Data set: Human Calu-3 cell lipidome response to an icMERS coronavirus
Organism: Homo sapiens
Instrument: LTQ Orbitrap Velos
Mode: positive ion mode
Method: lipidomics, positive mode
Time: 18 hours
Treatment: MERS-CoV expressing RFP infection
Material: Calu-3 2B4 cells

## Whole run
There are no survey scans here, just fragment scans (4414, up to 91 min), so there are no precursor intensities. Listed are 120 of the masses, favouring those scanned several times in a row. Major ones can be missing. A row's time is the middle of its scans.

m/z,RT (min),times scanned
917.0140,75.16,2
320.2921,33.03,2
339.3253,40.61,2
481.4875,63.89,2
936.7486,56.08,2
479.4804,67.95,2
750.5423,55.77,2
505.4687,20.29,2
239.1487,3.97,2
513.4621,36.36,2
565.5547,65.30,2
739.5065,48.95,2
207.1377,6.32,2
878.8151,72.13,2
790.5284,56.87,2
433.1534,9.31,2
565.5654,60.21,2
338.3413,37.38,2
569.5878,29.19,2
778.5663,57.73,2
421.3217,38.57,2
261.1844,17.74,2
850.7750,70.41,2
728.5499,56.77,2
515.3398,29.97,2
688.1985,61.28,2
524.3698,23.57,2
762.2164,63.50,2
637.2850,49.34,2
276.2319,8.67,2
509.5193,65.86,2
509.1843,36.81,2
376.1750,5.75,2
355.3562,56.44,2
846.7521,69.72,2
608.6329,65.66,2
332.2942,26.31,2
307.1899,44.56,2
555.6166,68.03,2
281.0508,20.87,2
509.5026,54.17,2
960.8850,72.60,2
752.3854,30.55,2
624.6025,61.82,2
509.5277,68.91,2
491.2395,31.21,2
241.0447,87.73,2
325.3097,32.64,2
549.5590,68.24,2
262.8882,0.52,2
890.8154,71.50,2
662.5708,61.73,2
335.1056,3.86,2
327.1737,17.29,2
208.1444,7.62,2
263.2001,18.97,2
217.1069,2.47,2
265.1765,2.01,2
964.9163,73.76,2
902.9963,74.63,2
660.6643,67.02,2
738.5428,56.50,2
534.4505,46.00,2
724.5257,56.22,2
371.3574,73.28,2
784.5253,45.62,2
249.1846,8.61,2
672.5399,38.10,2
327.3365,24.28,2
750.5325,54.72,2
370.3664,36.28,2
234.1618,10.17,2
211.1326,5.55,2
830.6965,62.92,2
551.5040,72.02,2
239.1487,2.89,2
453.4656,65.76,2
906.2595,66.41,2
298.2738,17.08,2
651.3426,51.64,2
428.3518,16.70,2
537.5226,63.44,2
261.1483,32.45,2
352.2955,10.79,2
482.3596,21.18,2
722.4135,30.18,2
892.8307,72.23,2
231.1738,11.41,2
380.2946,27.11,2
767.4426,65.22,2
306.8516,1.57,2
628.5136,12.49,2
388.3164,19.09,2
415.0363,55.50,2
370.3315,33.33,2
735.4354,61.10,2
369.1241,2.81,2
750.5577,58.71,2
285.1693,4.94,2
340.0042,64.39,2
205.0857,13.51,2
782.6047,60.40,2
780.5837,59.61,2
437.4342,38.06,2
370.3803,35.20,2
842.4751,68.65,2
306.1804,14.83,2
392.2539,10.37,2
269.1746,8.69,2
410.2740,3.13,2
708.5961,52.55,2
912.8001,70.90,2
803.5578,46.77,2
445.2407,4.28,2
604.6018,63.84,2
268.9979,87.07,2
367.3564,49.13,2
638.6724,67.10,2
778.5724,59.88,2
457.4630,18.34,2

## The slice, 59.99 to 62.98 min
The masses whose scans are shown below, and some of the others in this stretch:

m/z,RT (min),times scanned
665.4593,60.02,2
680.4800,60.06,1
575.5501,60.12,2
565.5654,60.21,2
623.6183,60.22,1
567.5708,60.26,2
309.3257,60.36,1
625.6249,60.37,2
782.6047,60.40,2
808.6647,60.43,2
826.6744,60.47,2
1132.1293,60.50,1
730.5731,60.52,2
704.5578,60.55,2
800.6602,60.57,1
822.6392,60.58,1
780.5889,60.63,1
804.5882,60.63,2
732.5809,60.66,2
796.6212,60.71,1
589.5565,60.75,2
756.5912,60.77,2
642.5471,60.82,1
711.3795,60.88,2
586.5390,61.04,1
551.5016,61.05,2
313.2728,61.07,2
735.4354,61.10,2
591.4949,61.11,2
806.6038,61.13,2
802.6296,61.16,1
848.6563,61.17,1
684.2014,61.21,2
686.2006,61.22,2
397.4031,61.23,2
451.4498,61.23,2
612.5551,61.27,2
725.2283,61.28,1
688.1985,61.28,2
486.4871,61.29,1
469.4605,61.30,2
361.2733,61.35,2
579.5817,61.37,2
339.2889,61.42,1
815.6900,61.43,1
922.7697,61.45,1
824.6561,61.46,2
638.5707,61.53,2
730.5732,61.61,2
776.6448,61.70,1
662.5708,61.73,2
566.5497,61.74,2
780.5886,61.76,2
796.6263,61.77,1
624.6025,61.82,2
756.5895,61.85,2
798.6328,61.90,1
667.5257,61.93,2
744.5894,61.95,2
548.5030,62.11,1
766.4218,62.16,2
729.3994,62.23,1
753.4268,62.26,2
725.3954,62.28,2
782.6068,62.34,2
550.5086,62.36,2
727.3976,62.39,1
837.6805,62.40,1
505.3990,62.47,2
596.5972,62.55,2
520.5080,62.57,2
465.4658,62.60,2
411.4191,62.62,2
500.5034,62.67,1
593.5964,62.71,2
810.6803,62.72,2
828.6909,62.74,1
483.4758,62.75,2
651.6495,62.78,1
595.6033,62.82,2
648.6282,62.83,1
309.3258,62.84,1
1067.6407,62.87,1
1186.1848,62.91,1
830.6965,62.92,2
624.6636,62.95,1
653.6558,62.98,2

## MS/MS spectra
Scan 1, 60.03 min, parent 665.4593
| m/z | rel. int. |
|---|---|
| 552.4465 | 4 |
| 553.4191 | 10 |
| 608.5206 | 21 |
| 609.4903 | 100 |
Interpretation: Ion formula probably C42H64O4P+. What was isolated is the M+2 isotope of that ion.

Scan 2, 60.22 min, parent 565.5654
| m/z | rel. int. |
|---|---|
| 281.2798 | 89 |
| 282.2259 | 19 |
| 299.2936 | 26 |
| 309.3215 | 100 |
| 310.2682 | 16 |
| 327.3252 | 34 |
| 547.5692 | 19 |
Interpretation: The ion is C36H73N2O2+. This scan alone may not settle the call. Much of the strong signal is not assigned to this ion.

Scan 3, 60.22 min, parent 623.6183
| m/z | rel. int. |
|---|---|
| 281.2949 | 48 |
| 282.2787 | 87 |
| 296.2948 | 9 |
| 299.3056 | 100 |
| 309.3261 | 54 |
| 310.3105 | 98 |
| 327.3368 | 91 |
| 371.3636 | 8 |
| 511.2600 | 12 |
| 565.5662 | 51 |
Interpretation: Ion formula probably C38H79N4O2+. This scan alone may not settle the call.
Peaks: 281.2949: C18H37N2+ | 282.2787: C18H36NO+ | 296.2948: C19H38NO+ | 299.3056: C18H39N2O+ | 309.3261: C20H41N2+ | 310.3105: C20H40NO+ | 327.3368: C20H43N2O+ | 371.3636: C22H47N2O2+ | 565.5662: C36H73N2O2+
Ranked candidates for C38H78N4O2 [M+H]+: CCCCCCCCCCCCCCCC(=O)NCCNCCNCCNC(=O)CCCCCCCCCCCCCCC: 27% | other: 73%

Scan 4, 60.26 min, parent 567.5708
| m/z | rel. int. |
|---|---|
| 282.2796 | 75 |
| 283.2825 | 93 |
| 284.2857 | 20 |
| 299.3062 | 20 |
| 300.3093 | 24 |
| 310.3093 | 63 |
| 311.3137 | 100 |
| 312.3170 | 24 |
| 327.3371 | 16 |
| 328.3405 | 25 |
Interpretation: The ion is C36H73N2O2+. What was isolated is the M+2 isotope of that ion.

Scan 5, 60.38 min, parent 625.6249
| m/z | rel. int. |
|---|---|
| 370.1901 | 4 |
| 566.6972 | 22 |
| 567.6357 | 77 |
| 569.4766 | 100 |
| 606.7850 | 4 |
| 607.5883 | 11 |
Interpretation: Reads as inorganic or metal-containing ion. This scan alone may not settle the call.

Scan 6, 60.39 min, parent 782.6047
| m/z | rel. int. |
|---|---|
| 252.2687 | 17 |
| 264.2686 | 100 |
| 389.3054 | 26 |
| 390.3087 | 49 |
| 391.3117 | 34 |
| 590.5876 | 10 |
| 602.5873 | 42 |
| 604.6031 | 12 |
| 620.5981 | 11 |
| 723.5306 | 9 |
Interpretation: Tentatively the lipid PE 40:2 (C45H86NO8P, [M+H-H2O]+). This scan alone may not settle the call.
Peaks: 252.2687: C17H34N+ | 264.2686: C18H34N+ | 389.3054: C25H41O3+ | 590.5876: C39H76NO2+ | 602.5873: C40H76NO2+ | 604.6031: C40H78NO2+ | 620.5981: C40H78NO3+ | 723.5306: C42H76O7P+

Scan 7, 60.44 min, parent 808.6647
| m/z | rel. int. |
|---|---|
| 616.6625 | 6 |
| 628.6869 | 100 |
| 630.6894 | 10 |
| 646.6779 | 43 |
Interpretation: The ion is C48H90NO8+. Class: Sphingolipids. This scan alone may not settle the call.

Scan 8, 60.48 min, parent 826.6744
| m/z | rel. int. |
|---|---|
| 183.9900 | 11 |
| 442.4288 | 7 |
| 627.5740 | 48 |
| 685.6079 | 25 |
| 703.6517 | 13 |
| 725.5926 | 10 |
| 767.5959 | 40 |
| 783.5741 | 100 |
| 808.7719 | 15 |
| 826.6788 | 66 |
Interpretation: Ion formula probably C48H92NO9+. This scan alone may not settle the call.

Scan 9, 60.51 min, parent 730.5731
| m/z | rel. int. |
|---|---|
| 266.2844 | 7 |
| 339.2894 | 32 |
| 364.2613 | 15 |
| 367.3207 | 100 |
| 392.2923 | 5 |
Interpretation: The ion is C41H81NO7P+. Class: Glycerophospholipids.
Peaks: 266.2844: C18H36N+ | 339.2894: C21H39O3+ | 364.2613: C18H39NO4P+ | 367.3207: C23H43O3+ | 392.2923: C20H43NO4P+

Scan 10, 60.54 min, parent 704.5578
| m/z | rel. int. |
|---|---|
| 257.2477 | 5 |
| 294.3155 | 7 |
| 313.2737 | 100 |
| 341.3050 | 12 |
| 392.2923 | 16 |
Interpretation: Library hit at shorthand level: PE O-34:1 | C39H78NO7P | [M+H]+. Belongs to ether phosphatidylethanolamine.
Peaks: 257.2477: C16H33O2+ | 294.3155: C20H40N+ | 313.2737: C19H37O3+ | 341.3050: C21H41O3+ | 392.2923: C20H43NO4P+

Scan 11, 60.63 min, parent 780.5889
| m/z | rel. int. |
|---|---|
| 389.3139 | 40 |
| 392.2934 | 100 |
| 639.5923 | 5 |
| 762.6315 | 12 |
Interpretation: Ion formula probably C45H83NO7P+.

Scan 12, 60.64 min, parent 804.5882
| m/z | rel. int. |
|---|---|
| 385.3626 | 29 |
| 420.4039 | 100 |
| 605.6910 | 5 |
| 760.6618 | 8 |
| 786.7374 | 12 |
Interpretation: The ion is C47H83NO7P+. This scan alone may not settle the call. Much of the strong signal is not assigned to this ion.

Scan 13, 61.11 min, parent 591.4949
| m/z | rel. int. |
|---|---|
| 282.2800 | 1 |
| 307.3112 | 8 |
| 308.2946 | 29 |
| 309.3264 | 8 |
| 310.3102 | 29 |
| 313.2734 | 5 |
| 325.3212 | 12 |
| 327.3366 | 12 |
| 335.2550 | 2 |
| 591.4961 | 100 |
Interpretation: Ion formula probably C35H68NaO5+.

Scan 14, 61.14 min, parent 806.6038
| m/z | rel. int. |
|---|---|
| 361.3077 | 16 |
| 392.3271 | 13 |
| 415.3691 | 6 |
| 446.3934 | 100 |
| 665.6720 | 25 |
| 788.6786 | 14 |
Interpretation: The ion is C47H85NO7P+. This scan alone may not settle the call.

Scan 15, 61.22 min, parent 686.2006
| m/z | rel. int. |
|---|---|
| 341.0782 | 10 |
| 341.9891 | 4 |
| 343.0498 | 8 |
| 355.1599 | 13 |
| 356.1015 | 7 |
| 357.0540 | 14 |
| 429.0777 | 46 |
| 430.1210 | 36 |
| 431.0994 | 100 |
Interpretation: Reads as siloxane background ion. This scan alone may not settle the call.

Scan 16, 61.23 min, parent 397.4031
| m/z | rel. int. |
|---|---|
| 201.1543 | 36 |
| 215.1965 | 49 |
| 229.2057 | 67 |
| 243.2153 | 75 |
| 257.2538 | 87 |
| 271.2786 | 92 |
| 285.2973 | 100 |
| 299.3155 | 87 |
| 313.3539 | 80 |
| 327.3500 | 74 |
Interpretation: Ion formula probably C26H53O2+. This scan alone may not settle the call. Much of the strong signal is not assigned to this ion.

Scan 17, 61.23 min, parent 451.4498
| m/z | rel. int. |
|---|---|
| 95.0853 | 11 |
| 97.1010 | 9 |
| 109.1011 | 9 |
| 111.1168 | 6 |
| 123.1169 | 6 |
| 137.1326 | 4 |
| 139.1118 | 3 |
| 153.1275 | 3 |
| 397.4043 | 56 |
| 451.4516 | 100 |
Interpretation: Ion formula probably C30H59O2+. This ion alone may not settle the call.
Peaks: 95.0853: C7H11+ | 97.1010: C7H13+ | 109.1011: C8H13+ | 111.1168: C8H15+ | 123.1169: C9H15+ | 137.1326: C10H17+ | 139.1118: C9H15O+ | 153.1275: C10H17O+ | 397.4043: C26H53O2+ | 451.4516: precursor

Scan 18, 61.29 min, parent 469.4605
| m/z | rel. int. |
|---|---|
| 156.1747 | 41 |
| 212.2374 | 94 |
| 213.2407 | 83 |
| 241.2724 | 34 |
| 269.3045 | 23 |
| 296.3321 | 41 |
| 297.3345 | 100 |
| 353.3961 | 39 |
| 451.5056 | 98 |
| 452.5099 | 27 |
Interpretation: Ion formula probably C30H61O3+. This scan alone may not settle the call.

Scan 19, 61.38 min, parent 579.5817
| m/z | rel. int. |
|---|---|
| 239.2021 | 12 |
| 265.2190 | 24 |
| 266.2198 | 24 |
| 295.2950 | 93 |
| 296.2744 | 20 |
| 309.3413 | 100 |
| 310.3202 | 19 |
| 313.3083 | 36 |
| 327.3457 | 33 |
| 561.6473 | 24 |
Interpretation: The ion is C37H75N2O2+. This scan alone may not settle the call.

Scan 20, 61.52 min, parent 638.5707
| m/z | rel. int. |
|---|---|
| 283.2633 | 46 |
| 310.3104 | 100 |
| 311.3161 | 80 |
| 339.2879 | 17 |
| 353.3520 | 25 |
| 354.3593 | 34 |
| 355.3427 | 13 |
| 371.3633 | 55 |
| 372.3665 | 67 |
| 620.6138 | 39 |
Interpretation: Ion formula probably C39H76NO5+.

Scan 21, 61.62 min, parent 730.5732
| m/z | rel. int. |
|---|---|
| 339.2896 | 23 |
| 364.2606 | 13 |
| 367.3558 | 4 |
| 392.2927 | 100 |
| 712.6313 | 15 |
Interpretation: The ion is C41H81NO7P+. Class: Glycerophospholipids.
Peaks: 339.2896: C21H39O3+ | 364.2606: C18H39NO4P+ | 367.3558: C24H47O2+ | 392.2927: C20H43NO4P+

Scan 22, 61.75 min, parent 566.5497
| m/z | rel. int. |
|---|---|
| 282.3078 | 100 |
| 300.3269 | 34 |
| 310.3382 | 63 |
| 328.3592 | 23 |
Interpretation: The ion is C36H72NO3+. This scan alone may not settle the call. Much of the strong signal is not assigned to this ion.

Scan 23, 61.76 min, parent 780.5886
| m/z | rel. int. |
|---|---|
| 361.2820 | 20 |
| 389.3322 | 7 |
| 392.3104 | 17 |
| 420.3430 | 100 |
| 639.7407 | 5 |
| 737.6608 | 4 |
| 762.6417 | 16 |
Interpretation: The ion is C45H83NO7P+. This scan alone may not settle the call.

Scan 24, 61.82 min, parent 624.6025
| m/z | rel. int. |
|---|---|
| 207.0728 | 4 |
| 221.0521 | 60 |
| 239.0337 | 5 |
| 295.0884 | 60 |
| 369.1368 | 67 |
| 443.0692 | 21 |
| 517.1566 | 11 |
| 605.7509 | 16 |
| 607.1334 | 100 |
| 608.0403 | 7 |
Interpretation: Reads as siloxane background ion. This scan alone may not settle the call.

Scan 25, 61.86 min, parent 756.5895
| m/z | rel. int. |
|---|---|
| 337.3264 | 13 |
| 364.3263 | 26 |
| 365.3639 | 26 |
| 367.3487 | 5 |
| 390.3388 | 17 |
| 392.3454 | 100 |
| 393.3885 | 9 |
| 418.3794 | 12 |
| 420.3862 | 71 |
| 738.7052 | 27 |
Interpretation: Ion formula probably C43H83NO7P+. Class: Glycerophospholipids. This scan alone may not settle the call.

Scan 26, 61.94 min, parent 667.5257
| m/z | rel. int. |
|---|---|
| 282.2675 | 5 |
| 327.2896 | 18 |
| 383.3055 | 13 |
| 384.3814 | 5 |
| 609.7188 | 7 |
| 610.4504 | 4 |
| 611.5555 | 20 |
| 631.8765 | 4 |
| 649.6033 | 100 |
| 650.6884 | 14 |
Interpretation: Reads as inorganic or metal-containing ion.

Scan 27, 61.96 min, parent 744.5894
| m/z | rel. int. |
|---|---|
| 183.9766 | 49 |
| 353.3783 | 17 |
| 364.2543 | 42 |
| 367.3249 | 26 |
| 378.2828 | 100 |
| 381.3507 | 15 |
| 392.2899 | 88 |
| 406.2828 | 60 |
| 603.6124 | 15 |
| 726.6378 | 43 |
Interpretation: Ion formula probably C42H83NO7P+. This scan alone may not settle the call.

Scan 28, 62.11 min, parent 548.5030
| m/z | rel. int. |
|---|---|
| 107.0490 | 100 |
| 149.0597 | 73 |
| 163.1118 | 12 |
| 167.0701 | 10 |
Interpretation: Likely Irganox 1076, CCCCCCCCCCCCCCCCCCOC(=O)CCc1cc(C(C)(C)C)c(O)c(C(C)(C)C)c1 or a close isomer (C35H62O3, [M+NH4]+). Class: Fatty Acyls.
Peaks: 107.0490: C7H7O+ | 149.0597: C9H9O2+ | 163.1118: C11H15O+ | 167.0701: C9H11O3+

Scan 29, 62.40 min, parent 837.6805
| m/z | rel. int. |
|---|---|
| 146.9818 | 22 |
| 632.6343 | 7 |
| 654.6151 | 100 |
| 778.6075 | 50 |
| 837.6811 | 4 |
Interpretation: Likely the lipid SM 42:1;O2 (C47H95N2O6P, [M+Na]+).
Peaks: 146.9818: C2H5NaO4P+ | 632.6343: C42H82NO2+ | 654.6151: C42H81NNaO2+ | 778.6075: C44H86NNaO6P+ | 837.6811: precursor

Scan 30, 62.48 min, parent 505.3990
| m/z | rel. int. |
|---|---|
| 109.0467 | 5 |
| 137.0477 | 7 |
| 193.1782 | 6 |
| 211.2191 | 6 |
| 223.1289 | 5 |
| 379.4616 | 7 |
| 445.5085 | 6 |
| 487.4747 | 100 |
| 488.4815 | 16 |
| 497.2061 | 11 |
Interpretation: Ion formula probably C30H53N2O4+. This scan alone may not settle the call.

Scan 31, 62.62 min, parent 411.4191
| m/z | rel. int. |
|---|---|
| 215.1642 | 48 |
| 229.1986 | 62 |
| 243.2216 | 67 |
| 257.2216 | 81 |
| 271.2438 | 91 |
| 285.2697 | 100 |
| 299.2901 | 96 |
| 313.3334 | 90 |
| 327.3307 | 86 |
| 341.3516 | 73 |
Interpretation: Ion formula probably C27H55O2+. This scan alone may not settle the call. Much of the strong signal is not assigned to this ion.

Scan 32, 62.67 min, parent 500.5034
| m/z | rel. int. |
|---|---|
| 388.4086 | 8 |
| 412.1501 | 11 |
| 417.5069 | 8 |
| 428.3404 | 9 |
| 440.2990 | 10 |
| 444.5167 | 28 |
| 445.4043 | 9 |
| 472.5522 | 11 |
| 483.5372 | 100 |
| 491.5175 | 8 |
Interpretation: Ion formula probably C31H66NO3+. This scan alone may not settle the call.

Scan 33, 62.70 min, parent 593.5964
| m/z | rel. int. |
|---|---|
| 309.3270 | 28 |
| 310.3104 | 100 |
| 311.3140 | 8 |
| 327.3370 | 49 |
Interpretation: Likely CCCCCCCCCCCCCCCCCC(=O)NCCNC(=O)CCCCCCCCCCCCCCCCC or a close isomer (C38H76N2O2, [M+H]+). Class: Fatty Acyls.
Peaks: 309.3270: C20H41N2+ | 310.3104: C20H40NO+ | 327.3370: C20H43N2O+

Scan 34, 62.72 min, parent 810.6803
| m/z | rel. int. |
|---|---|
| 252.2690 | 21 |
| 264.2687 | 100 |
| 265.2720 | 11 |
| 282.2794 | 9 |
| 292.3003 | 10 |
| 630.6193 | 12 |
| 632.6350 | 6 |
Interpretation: Level 3: HexCer 18:1;O2/24:1 | C48H91NO8 | [M+H]+.
Peaks: 252.2690: C17H34N+ | 264.2687: C18H34N+ | 282.2794: C18H36NO+ | 292.3003: C20H38N+ | 630.6193: C42H80NO2+ | 632.6350: C42H82NO2+

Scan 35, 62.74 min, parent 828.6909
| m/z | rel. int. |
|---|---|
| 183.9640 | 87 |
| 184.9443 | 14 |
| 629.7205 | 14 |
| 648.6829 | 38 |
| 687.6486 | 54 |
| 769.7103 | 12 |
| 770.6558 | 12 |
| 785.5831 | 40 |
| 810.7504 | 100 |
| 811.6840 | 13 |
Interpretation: Ion formula probably C48H94NO9+. This scan alone may not settle the call.

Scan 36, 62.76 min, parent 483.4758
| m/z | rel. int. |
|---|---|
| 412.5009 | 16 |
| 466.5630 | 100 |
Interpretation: Ion formula probably C31H63O3+. This scan alone may not settle the call. Much of the strong signal is not assigned to this ion.

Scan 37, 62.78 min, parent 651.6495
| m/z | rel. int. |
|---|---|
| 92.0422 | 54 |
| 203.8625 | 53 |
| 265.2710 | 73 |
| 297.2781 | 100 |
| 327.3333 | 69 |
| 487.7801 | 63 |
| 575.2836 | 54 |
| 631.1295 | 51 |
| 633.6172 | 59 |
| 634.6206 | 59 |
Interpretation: Reads as inorganic or metal-containing ion. This scan alone may not settle the call.

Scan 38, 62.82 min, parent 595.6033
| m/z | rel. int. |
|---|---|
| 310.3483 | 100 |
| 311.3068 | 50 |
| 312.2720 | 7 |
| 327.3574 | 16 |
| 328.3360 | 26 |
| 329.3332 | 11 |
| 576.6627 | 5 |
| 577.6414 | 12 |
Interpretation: Ion formula probably C38H77N2O2+. What was isolated is the M+2 isotope of that ion.

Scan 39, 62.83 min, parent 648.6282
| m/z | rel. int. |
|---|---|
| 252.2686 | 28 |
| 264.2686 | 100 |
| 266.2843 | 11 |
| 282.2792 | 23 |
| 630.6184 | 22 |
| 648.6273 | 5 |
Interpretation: [M+H]+ of Cer 18:1;O2/24:1, C42H81NO3 (rule-based lipid annotation).
Peaks: 252.2686: C17H34N+ | 264.2686: C18H34N+ | 266.2843: C18H36N+ | 282.2792: C18H36NO+ | 630.6184: C42H80NO2+ | 648.6273: precursor

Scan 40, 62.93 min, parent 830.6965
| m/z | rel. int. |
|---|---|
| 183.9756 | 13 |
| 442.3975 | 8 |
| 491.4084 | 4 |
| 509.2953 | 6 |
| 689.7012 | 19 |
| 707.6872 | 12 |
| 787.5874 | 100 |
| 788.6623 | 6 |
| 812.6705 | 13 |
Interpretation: The ion is C48H97NO7P+. This scan alone may not settle the call. Much of the strong signal is not assigned to this ion.

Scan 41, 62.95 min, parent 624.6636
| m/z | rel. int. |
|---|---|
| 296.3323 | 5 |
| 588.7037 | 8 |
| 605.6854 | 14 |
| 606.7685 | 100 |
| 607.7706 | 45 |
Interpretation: The ion is C41H86NO2+. This scan alone may not settle the call.

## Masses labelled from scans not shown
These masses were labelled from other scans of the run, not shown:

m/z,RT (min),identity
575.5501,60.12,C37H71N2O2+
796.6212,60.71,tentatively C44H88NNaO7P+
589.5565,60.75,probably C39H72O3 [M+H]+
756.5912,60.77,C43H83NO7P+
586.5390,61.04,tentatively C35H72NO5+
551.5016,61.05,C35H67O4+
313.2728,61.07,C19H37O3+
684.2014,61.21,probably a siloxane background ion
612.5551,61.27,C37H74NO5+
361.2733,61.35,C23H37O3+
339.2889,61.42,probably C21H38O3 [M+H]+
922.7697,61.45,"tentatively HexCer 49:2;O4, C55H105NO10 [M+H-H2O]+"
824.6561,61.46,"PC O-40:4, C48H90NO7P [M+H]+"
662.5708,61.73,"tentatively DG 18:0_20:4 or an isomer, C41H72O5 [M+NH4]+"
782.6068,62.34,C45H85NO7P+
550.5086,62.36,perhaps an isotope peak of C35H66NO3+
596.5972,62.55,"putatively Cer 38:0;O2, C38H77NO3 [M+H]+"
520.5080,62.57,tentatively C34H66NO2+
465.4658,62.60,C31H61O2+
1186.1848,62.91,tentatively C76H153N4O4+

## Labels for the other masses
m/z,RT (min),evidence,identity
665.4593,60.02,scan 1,perhaps an isotope peak of C42H64O4P+
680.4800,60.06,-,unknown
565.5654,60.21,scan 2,probably C36H73N2O2+ (the spectrum may be mixed)
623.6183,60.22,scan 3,tentatively C38H79N4O2+
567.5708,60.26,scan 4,perhaps an isotope peak of C36H73N2O2+
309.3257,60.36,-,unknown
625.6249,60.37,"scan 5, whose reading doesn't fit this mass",unknown
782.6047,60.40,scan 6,"tentatively PE 40:2, C45H86NO8P [M+H-H2O]+"
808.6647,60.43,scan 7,probably C48H90NO8+
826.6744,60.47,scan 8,tentatively C48H92NO9+
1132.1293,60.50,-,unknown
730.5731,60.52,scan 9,C41H81NO7P+
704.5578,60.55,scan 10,"putatively PE O-34:1, C39H78NO7P [M+H]+"
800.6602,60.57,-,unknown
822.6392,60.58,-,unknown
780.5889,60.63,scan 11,tentatively C45H83NO7P+
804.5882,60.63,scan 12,probably C47H83NO7P+ (the spectrum may be mixed)
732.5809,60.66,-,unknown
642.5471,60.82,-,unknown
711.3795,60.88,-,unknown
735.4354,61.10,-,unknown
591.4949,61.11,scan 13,tentatively C35H68NaO5+
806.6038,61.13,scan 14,probably C47H85NO7P+
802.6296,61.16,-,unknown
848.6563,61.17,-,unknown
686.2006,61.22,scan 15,probably a siloxane background ion
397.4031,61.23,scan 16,tentatively C26H53O2+ (the spectrum may be mixed)
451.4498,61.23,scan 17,tentatively C30H59O2+
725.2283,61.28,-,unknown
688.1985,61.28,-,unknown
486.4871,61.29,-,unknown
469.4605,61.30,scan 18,tentatively C30H61O3+
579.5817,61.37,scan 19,probably C37H75N2O2+
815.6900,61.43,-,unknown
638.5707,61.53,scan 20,tentatively C39H76NO5+
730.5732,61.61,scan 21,C41H81NO7P+
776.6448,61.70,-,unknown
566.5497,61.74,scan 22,probably C36H72NO3+ (the spectrum may be mixed)
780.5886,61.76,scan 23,probably C45H83NO7P+
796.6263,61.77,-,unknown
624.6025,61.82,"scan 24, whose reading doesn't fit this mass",unknown
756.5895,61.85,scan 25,tentatively C43H83NO7P+
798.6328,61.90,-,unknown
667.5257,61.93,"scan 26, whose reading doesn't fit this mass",unknown
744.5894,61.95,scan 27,tentatively C42H83NO7P+
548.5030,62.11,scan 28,"likely Irganox 1076 or an isomer, C35H62O3 [M+NH4]+, usually a lab contaminant"
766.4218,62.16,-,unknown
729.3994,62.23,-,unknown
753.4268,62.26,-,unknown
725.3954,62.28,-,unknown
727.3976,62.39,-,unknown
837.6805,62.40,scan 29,"likely SM 42:1;O2, C47H95N2O6P [M+Na]+"
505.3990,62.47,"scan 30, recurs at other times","tentatively C30H53N2O4+ (perhaps background, or a peak's tail)"
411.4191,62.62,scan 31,tentatively C27H55O2+ (the spectrum may be mixed)
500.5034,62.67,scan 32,tentatively C31H66NO3+
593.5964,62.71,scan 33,"likely CCCCCCCCCCCCCCCCCC(=O)NCCNC(=O)CCCCCCCCCCCCCCCCC or an isomer, C38H76N2O2 [M+H]+, usually a lab contaminant"
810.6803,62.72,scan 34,"HexCer 18:1;O2/24:1, C48H91NO8 [M+H]+"
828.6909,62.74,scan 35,tentatively C48H94NO9+
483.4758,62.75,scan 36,tentatively C31H63O3+ (the spectrum may be mixed)
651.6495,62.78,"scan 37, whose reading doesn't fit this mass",unknown
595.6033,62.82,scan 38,perhaps an isotope peak of C38H77N2O2+
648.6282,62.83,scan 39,"Cer 18:1;O2/24:1, C42H81NO3 [M+H]+"
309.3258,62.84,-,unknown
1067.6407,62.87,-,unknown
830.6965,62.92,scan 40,probably C48H97NO7P+ (the spectrum may be mixed)
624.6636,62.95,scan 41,probably C41H86NO2+
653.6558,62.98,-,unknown